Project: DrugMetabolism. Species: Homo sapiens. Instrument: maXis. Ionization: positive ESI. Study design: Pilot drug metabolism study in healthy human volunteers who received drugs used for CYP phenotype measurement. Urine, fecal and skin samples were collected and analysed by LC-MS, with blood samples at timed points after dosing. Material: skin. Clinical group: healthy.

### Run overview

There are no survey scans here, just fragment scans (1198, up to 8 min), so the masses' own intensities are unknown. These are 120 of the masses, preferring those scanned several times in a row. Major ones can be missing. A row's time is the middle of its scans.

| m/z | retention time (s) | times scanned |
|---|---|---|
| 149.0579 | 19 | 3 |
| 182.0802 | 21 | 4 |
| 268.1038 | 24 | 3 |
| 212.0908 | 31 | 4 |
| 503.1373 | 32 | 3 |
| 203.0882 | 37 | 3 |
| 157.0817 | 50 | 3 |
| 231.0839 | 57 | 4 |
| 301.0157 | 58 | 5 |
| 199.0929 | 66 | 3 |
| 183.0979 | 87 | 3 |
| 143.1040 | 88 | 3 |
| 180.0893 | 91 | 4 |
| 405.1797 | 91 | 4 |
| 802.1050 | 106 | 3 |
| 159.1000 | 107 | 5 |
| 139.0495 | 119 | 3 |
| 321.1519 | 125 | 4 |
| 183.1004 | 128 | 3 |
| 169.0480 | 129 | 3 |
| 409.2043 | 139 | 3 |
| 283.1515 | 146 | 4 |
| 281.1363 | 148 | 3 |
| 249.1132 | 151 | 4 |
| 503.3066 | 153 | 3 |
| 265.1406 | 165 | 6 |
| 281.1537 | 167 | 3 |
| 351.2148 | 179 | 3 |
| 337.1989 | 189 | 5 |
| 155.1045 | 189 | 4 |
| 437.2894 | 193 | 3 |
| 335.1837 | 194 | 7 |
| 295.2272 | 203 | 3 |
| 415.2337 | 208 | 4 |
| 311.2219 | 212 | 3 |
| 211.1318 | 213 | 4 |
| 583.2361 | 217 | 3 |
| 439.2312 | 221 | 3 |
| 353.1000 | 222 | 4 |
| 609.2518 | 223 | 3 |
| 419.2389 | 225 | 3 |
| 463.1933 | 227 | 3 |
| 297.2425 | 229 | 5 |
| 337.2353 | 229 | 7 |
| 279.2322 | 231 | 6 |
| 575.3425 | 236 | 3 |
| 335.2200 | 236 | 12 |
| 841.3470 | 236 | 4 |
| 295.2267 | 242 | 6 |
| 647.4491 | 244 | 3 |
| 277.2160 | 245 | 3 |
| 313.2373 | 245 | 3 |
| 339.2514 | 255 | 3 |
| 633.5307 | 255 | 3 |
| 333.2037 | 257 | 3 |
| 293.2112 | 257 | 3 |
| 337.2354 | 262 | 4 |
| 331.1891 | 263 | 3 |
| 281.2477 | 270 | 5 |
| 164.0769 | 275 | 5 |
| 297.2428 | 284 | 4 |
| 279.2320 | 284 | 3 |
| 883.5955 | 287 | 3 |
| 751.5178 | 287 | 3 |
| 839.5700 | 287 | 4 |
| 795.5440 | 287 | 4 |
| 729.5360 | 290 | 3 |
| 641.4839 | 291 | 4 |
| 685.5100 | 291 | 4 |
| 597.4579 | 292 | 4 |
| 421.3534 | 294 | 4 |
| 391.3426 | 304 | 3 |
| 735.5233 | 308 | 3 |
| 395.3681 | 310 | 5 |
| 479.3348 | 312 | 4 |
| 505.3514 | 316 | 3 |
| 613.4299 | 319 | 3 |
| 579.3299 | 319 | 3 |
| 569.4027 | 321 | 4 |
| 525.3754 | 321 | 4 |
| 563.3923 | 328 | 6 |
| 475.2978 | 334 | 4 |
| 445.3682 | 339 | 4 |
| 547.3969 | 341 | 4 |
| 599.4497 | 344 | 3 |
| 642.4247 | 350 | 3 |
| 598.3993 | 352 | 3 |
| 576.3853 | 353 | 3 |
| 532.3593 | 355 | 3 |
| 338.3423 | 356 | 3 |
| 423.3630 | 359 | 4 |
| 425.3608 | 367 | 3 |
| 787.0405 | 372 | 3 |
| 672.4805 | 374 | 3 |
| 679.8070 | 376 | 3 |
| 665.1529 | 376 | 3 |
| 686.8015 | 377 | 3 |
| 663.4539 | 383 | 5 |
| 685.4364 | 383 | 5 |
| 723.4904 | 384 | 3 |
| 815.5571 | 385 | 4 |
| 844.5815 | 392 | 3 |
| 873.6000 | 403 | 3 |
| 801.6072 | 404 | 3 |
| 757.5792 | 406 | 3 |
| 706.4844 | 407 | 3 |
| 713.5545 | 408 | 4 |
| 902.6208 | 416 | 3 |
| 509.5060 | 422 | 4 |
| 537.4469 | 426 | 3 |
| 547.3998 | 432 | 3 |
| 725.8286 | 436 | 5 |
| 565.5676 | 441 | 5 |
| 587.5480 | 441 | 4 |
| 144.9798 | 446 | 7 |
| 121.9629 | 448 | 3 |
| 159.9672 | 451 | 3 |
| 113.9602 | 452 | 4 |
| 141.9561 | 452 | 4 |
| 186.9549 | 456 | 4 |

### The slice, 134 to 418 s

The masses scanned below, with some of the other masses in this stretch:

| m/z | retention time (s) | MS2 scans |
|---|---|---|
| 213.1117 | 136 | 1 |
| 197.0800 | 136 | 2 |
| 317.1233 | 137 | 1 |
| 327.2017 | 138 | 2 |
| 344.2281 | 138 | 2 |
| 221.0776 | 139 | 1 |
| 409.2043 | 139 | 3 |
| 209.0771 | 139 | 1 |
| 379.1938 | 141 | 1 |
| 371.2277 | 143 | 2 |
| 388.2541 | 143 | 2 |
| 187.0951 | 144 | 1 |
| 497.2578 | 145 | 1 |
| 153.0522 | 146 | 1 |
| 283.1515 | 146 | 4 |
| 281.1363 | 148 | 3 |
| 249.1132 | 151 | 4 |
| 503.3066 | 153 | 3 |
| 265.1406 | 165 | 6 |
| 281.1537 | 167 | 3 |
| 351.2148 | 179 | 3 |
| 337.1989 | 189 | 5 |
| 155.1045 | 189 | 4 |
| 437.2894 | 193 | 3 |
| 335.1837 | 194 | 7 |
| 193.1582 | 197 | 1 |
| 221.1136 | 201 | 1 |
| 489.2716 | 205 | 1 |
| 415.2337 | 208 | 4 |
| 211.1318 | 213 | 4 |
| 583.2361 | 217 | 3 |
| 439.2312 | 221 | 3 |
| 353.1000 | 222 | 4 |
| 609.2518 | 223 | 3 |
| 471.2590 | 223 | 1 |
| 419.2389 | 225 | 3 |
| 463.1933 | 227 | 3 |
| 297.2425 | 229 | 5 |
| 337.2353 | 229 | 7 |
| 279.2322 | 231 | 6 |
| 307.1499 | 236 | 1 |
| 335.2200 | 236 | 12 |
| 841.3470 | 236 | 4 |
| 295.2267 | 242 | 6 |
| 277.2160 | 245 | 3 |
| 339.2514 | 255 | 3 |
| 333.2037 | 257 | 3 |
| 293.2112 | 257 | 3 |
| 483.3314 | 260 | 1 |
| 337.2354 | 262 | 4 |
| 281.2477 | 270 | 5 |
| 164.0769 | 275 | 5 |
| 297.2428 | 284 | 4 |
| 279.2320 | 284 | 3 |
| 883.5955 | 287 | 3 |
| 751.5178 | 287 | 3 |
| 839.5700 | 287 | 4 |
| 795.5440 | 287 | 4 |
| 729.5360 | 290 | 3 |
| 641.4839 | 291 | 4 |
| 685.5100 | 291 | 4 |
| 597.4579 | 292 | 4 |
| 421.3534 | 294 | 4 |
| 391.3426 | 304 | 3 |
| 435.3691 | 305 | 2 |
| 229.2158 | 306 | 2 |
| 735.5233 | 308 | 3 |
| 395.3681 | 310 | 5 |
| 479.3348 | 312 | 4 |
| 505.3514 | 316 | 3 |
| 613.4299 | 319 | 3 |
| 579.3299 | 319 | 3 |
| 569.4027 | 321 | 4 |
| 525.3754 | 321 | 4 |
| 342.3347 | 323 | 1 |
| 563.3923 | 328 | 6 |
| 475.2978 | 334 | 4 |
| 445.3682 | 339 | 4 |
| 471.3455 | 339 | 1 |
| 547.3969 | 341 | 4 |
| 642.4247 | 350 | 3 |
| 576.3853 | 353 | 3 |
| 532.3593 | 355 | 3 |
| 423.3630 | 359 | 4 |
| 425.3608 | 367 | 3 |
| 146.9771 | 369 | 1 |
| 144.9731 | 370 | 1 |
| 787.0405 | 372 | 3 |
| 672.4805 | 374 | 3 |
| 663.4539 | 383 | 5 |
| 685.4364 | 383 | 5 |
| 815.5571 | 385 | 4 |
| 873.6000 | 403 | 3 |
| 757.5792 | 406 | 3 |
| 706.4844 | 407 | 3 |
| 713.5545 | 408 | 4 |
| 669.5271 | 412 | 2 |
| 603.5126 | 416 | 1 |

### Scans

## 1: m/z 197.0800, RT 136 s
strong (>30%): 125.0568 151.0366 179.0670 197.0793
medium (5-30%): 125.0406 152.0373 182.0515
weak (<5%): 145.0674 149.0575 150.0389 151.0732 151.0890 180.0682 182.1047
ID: Likely formula C10H12O4 ([M+H]+, ion C10H13O4+). A better scan would help confirm this.
Candidates for C10H12O4 [M+H]+, with the chance of each: beta-Hydroxypropiovanillone, COc1cc(C(=O)CCO)ccc1O 0.28; Ethyl vanillate, CCOC(=O)c1ccc(O)c(OC)c1 0.04; 2,4'-dihydroxy-3'-methoxypropiophenone, COc1cc(C(=O)C(C)O)ccc1O 0.03; none of these 0.65
Assigned peaks: m/z 151.0366 C8H7O3+ (loss of C2H6O); m/z 197.0793 C10H13O4+ (precursor)

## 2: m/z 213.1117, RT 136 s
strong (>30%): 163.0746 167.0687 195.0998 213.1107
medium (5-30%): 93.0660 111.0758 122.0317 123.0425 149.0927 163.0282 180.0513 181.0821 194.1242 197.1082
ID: Likely formula C11H16O4 ([M+H]+, ion C11H17O4+).
Candidates for C11H16O4 [M+H]+, with the chance of each: 4-(3-hydroxypropyl)-2,6-dimethoxyphenol, COc1cc(CCCO)cc(OC)c1O 0.31; 2-(3-hydroxypropyl)-3,4-dimethoxyphenol, COc1ccc(O)c(CCCO)c1OC 0.05; 5-(3-Hydroxypropyl)-2,3-dimethoxyphenol, COc1cc(CCCO)cc(O)c1OC 0.04; none of these 0.60
Assigned peaks: m/z 123.0425 C7H7O2+ (loss of C4H10O2); m/z 163.0746 C10H11O2+; m/z 167.0687 C9H11O3+ (loss of C2H6O); m/z 195.0998 C11H15O3+ (loss of H2O); m/z 213.1107 C11H17O4+ (precursor)

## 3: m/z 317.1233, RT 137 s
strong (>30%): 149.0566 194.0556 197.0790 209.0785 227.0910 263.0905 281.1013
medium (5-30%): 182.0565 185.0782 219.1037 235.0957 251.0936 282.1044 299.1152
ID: Likely formula C14H20O8 ([M+H]+, ion C14H21O8+).
Assigned peaks: m/z 185.0782 C9H13O4+; m/z 197.0790 C10H13O4+; m/z 209.0785 C11H13O4+; m/z 227.0910 C11H15O5+ (loss of C3H6O3); m/z 235.0957 C13H15O4+; m/z 263.0905 C14H15O5+ (loss of 3 H2O); m/z 281.1013 C14H17O6+ (loss of 2 H2O)

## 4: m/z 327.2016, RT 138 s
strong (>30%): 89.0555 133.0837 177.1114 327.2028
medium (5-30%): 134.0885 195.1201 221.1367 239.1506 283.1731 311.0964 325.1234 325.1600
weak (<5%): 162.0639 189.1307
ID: Tentatively heptaethylene glycol, OCCOCCOCCOCCOCCOCCOCCO (C14H30O8, [M+H]+). A better scan would help confirm this.
Candidates for C14H30O8 [M+H]+, with the chance of each: heptaethylene glycol, OCCOCCOCCOCCOCCOCCOCCO 0.52; none of these 0.48
Assigned peaks: m/z 133.0837 C6H13O3+; m/z 177.1114 C8H17O4+; m/z 195.1201 C8H19O5+; m/z 221.1367 C10H21O5+; m/z 283.1731 C12H27O7+ (loss of C2H4O); m/z 327.2028 C14H31O8+ (precursor)

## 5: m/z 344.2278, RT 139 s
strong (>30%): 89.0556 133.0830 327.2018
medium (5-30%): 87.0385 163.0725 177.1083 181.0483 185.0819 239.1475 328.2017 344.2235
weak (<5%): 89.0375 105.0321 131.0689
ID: Appears at about the same time as scan 4, and together they fit one molecule, C14H30O8, as [M+H]+ there and [M+NH4]+ here. That would make the ion C14H34NO8+.

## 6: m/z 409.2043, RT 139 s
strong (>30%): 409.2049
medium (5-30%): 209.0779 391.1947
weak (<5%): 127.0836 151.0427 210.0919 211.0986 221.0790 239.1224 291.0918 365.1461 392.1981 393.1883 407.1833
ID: Candidate ion formulas, none certain: C17H30N4NaO6+ 0.16. Mass differences fit H2O to 391.1947.

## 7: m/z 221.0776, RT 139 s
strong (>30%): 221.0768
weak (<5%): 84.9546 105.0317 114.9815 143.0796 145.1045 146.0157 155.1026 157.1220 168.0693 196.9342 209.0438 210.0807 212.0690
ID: Composition C10H14NaO4+; not identified further. Another ion of the same compound would help confirm this.

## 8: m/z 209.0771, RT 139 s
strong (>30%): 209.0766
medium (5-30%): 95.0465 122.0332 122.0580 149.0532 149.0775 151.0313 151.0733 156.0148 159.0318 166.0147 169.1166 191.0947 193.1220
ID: Best ion formula, uncertain: C9H14NaO4+. A better scan would help confirm this.

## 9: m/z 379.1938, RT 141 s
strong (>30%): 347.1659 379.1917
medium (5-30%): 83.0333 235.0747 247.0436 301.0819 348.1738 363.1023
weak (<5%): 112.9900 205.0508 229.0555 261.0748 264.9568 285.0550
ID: Best ion formula, uncertain: C15H32NaO9+. Another ion of the same compound would help confirm this.

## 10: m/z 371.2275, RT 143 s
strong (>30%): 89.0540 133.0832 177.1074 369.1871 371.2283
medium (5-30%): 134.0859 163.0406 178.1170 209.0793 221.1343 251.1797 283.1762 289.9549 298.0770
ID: Best ion formula, uncertain: C16H35O9+. A better scan would help confirm this. Some main peaks are unassigned, so the spectrum may be mixed.

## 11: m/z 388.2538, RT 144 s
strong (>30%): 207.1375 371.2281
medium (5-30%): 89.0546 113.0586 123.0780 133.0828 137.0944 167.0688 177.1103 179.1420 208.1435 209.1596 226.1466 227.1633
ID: Best ion formula, uncertain: C16H38NO9+. Another ion of the same compound would help confirm this.
Assigned peaks: m/z 113.0586 C6H9O2+; m/z 137.0944 C9H13O+; m/z 167.0688 C9H11O3+; m/z 177.1103 C8H17O4+; m/z 179.1420 C12H19O+; m/z 207.1375 C13H19O2+; m/z 227.1633 C13H23O3+; m/z 371.2281 C16H35O9+ (loss of NH3)

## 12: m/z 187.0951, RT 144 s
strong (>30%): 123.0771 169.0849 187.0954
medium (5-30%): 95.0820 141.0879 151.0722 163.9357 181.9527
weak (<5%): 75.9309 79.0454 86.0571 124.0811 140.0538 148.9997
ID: Composition C9H15O4+; not identified further. A better scan would help confirm this.

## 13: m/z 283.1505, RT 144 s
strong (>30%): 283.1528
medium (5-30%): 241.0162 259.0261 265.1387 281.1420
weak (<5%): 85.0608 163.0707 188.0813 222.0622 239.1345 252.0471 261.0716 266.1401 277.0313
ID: Best ion formula, uncertain: C15H23O5+. A better scan would help confirm this.

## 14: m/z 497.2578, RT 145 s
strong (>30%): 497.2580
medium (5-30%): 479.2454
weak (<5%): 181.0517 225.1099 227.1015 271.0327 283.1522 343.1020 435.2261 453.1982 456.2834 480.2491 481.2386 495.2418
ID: Candidate ion formulas, none certain: C21H38N4NaO8+ 0.18. Mass differences fit H2O to 479.2454.

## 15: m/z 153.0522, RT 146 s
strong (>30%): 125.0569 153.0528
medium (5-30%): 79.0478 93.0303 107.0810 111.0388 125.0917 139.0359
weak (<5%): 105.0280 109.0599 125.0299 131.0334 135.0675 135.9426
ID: Best ion formula, uncertain: C6H10NaO3+.
Assigned peaks: m/z 93.0303 C4H6NaO+ (loss of C2H4O2); m/z 125.0569 C5H10NaO2+ (loss of CO); m/z 139.0359 C5H8NaO3+ (loss of CH2); m/z 153.0528 C6H10NaO3+ (precursor)

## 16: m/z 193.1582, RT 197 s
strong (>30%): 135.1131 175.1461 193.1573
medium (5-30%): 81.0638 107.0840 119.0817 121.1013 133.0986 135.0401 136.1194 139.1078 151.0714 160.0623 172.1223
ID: Composition C13H21O+; not identified further.

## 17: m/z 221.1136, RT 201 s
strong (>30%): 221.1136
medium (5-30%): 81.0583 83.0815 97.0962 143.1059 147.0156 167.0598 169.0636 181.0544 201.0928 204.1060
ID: Best ion formula, uncertain: C11H18NaO3+. Another ion of the same compound would help confirm this.

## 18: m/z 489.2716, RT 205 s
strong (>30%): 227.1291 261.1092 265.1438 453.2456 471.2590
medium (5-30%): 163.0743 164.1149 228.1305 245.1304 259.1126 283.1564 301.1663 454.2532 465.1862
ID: Candidate ion formulas, none certain: C28H38N2NaO4+ 0.16; C25H37N4O6+ 0.14. Mass differences fit H2O to 471.2590, 2 H2O to 453.2456.

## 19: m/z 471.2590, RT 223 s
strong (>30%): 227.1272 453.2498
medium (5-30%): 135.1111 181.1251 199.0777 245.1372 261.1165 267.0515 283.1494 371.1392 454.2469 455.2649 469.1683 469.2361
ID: Mass differences fit H2O to 453.2498. Small ions: 135.1111 C5H15N2O2+.

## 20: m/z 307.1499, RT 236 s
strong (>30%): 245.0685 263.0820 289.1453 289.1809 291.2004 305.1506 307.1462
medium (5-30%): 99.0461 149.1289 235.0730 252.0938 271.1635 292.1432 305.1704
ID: Best ion formula, uncertain: C15H24NaO5+. The call may need more than this one scan.

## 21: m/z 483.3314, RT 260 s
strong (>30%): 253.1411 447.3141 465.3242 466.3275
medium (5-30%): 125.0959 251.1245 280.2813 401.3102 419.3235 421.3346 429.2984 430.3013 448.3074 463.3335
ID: Candidate ion formulas, none certain: C28H43N4O3+ 0.24. Mass differences fit 3 H2O to 429.2984.

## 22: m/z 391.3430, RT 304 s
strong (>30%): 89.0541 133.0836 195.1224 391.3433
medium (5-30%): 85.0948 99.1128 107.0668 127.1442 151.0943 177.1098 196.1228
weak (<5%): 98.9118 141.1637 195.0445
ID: Likely formula C22H46O5 ([M+H]+, ion C22H47O5+). A better scan would help confirm this.
Candidates for C22H46O5 [M+H]+, with the chance of each: 2-[2-[2-(2-tetradecoxyethoxy)ethoxy]ethoxy]ethanol, CCCCCCCCCCCCCCOCCOCCOCCOCCO 0.28; 2-[2-[2-(2-tetradecan-6-yloxyethoxy)ethoxy]ethoxy]ethanol, CCCCCCCCC(CCCCC)OCCOCCOCCOCCO 0.05; 2-[2-[2-(2-tetradecan-7-yloxyethoxy)ethoxy]ethoxy]ethanol, CCCCCCCC(CCCCCC)OCCOCCOCCOCCO 0.03; none of these 0.64
Assigned peaks: m/z 141.1637 C10H21+; m/z 151.0943 C6H15O4+; m/z 195.1224 C8H19O5+; m/z 391.3433 C22H47O5+ (precursor)

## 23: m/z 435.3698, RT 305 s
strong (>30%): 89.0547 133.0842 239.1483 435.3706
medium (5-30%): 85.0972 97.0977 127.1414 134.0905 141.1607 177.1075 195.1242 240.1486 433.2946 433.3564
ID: Likely formula C24H50O6 ([M+H]+, ion C24H51O6+). A better scan would help confirm this.
Candidates for C24H50O6 [M+H]+, with the chance of each: CCCCCCCCCCCCCCOCCOCCOCCOCCOCCO 0.32; CCCCCCCCOCCOCCOCCOCCOCCOCCCCCC 0.05; CCCCCCCOCCOCCOCCOCCOCCOCCCCCCC 0.04; none of these 0.59
Assigned peaks: m/z 239.1483 C10H23O6+; m/z 435.3706 C24H51O6+ (precursor)

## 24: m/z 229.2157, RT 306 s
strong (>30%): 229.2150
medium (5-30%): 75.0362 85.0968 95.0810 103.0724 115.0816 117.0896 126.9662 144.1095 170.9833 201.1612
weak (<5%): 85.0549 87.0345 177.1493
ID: Composition C14H29O2+; not identified further. A better scan would help confirm this.

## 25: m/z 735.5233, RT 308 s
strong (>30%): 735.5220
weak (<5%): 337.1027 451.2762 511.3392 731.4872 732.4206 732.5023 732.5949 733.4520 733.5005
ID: Best ion formula, uncertain: C37H76NaO12+. Another ion of the same compound would help confirm this.

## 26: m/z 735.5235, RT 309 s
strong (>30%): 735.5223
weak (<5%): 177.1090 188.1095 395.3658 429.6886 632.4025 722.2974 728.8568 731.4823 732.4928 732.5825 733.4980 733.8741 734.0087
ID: Best ion formula, uncertain: C37H76NaO12+. Another ion of the same compound would help confirm this.

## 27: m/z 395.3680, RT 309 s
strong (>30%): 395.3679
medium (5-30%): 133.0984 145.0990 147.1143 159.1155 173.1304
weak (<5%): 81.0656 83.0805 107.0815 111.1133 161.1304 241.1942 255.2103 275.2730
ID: Best ion formula, uncertain: C29H47+. Class: Steroids and steroid derivatives.
Candidates, with the chance of each: Ikshusterol, CCC(CCC(C)C1CCC2C3C(O)C=C4CC(O)CCC4(C)C3CCC12C)C(C)C as [M+H-2H2O]+ 0.19; Stigmast-4-ene-3,6-diol, CCC(CCC(C)C1CCC2C3CC(O)C4=CC(O)CCC4(C)C3CCC12C)C(C)C as [M+H-2H2O]+ 0.04; CCC(CCC(C)C1CCC2C3C=CC4=CC=CCC4(C)C3CCC12C)C(C)C as [M+H]+ 0.04; none of these 0.73
Assigned peaks: m/z 145.0990 C11H13+; m/z 159.1155 C12H15+; m/z 161.1304 C12H17+; m/z 173.1304 C13H17+; m/z 241.1942 C18H25+; m/z 255.2103 C19H27+; m/z 275.2730 C20H35+; m/z 395.3679 C29H47+ (precursor)

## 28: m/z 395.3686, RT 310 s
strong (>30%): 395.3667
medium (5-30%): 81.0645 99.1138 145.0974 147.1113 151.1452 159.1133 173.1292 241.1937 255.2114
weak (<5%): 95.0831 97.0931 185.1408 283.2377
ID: Best ion formula, uncertain: C29H47+. A better scan would help confirm this.

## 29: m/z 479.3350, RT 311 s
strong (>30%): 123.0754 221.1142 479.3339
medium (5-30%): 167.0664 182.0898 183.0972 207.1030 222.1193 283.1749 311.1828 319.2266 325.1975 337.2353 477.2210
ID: Likely formula C26H48O6 ([M+Na]+, ion C26H48NaO6+). A better scan would help confirm this.
Assigned peaks: m/z 167.0664 C7H12NaO3+; m/z 183.0972 C8H16NaO3+; m/z 479.3339 C26H48NaO6+ (precursor)

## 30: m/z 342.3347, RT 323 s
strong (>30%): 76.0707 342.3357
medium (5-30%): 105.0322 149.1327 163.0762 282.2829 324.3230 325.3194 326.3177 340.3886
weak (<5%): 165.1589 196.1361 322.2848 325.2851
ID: Likely formula C21H43NO2 ([M+H]+, ion C21H44NO2+).

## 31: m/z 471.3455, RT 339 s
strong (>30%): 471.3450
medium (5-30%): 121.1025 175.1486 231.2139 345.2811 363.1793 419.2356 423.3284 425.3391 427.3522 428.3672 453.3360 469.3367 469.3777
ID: Best ion formula, uncertain: C30H47O4+.

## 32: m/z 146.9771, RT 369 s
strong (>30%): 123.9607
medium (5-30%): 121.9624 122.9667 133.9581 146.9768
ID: Likely inorganic or metal-containing ion.

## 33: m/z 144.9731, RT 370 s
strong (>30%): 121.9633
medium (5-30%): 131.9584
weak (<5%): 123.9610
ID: Likely inorganic or metal-containing ion.

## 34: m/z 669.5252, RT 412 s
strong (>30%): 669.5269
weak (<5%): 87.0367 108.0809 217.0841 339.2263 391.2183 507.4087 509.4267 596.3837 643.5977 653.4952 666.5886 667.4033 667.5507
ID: Small ions: 108.0809 C7H10N+.

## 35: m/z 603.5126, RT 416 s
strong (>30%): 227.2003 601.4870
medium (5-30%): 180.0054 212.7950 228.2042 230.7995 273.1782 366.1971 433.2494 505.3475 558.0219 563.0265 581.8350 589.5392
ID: Best ion formula, uncertain: C35H71O7+. A better scan would help confirm this.

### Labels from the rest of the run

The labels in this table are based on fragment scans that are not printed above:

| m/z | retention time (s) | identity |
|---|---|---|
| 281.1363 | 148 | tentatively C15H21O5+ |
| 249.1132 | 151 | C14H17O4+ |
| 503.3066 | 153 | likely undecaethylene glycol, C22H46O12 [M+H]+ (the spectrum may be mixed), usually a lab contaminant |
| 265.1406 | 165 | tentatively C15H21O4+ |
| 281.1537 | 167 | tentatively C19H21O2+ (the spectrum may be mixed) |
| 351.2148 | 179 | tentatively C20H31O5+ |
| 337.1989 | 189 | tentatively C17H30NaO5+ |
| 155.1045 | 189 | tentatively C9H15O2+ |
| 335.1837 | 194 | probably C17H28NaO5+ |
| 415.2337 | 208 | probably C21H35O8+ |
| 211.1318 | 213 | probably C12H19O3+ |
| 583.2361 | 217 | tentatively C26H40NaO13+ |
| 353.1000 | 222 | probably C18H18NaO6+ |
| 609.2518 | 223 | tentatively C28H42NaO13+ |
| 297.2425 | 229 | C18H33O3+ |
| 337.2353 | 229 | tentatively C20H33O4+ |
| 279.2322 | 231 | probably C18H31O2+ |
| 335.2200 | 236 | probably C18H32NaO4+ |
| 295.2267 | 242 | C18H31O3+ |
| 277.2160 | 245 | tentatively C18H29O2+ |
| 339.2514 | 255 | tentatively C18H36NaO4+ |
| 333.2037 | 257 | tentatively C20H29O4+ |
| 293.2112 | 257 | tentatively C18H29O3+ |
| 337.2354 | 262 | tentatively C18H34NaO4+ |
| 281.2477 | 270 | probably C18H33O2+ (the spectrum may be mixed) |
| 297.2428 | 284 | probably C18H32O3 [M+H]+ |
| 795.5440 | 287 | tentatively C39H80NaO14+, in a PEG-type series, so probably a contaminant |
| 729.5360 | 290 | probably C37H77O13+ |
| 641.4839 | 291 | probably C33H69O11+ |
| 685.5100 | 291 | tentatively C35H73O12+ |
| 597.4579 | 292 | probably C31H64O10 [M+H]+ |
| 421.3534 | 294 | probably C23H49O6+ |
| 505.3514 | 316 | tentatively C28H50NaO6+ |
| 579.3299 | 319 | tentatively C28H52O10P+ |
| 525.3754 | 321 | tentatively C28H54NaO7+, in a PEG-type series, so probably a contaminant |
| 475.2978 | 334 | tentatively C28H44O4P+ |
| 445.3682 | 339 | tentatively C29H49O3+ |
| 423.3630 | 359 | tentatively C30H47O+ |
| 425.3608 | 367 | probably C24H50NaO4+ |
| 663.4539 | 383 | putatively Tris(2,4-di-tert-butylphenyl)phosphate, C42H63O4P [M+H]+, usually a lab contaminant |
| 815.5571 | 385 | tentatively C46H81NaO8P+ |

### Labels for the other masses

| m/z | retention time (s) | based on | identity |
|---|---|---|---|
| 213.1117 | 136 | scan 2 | probably C11H16O4 [M+H]+ |
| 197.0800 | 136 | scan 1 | probably C10H12O4 [M+H]+ |
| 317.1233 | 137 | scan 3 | probably C14H20O8 [M+H]+ |
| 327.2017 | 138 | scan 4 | tentatively heptaethylene glycol, C14H30O8 [M+H]+, usually a lab contaminant |
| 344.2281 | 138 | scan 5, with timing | probably [M+NH4]+ of the molecule that gives 327.2017 (tentatively heptaethylene glycol), usually a lab contaminant |
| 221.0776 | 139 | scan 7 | probably C10H14NaO4+ |
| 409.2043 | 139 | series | probably an ethoxylated polymer, one of a series 44.026 Da apart in neutral mass |
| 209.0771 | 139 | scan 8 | tentatively C9H14NaO4+ |
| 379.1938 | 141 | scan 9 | tentatively C15H32NaO9+ |
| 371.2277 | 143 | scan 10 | tentatively C16H35O9+ (the spectrum may be mixed), in a PEG-type series, so probably a contaminant |
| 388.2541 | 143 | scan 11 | tentatively C16H38NO9+ |
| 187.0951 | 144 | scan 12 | probably C9H15O4+ |
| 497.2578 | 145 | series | probably an ethoxylated polymer, one of a series 44.026 Da apart in neutral mass |
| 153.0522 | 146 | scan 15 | tentatively C6H10NaO3+ |
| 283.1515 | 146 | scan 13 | tentatively C15H23O5+ |
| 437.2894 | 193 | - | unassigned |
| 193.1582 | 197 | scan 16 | probably C13H21O+ |
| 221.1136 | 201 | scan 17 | tentatively C11H18NaO3+ |
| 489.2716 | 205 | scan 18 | unassigned |
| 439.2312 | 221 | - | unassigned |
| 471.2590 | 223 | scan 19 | unassigned |
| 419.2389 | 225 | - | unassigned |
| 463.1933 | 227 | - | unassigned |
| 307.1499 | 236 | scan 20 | tentatively C15H24NaO5+ |
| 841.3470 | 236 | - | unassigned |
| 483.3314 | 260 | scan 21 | unassigned |
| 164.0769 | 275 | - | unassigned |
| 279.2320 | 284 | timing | probably [M+H-H2O]+ of the molecule that gives 297.2428 (C18H32O3) |
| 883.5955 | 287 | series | probably an ethoxylated polymer, one of a series 44.026 Da apart in neutral mass |
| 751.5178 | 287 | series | probably an ethoxylated polymer, one of a series 44.026 Da apart in neutral mass |
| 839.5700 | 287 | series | probably an ethoxylated polymer, one of a series 44.026 Da apart in neutral mass |
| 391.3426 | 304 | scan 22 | probably C22H46O5 [M+H]+ |
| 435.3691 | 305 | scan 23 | probably C24H50O6 [M+H]+ |
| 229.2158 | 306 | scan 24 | probably C14H29O2+ |
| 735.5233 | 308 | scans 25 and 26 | tentatively C37H76NaO12+ |
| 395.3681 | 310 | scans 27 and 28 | tentatively C29H47+ |
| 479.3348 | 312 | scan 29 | probably C26H48O6 [M+Na]+ |
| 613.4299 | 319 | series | probably an ethoxylated polymer, one of a series 44.026 Da apart in neutral mass |
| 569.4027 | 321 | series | probably an ethoxylated polymer, one of a series 44.026 Da apart in neutral mass |
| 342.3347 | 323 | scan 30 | probably C21H43NO2 [M+H]+ |
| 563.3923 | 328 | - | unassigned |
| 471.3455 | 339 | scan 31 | tentatively C30H47O4+ |
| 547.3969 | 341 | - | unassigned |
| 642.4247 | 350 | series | probably an ethoxylated polymer, one of a series 44.026 Da apart in neutral mass |
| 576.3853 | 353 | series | probably an ethoxylated polymer, one of a series 44.026 Da apart in neutral mass |
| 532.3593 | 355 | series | probably an ethoxylated polymer, one of a series 44.026 Da apart in neutral mass |
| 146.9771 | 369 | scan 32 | probably an inorganic or metal-containing ion |
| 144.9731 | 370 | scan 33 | probably an inorganic or metal-containing ion |
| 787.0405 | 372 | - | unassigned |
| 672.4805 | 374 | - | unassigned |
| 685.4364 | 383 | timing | probably [M+Na]+ of the molecule that gives 663.4539 (putatively Tris(2,4-di-tert-butylphenyl)phosphate), usually a lab contaminant |
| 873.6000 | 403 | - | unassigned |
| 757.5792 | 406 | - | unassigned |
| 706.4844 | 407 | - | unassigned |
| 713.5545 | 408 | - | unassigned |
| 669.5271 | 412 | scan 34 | unassigned |
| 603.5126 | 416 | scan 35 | tentatively C35H71O7+ |

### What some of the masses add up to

- At 138 s, 2 masses probably come from one molecule, tentatively heptaethylene glycol (C14H30O8), usually a lab contaminant: 327.2017 [M+H]+ and 344.2281 [M+NH4]+.
- At 284 s, 2 masses probably come from one molecule, C18H32O3: 297.2428 [M+H]+ and 279.2320 [M+H-H2O]+.
- At 383 s, 2 masses probably come from one molecule, putatively Tris(2,4-di-tert-butylphenyl)phosphate (C42H63O4P), usually a lab contaminant: 663.4539 [M+H]+ and 685.4364 [M+Na]+.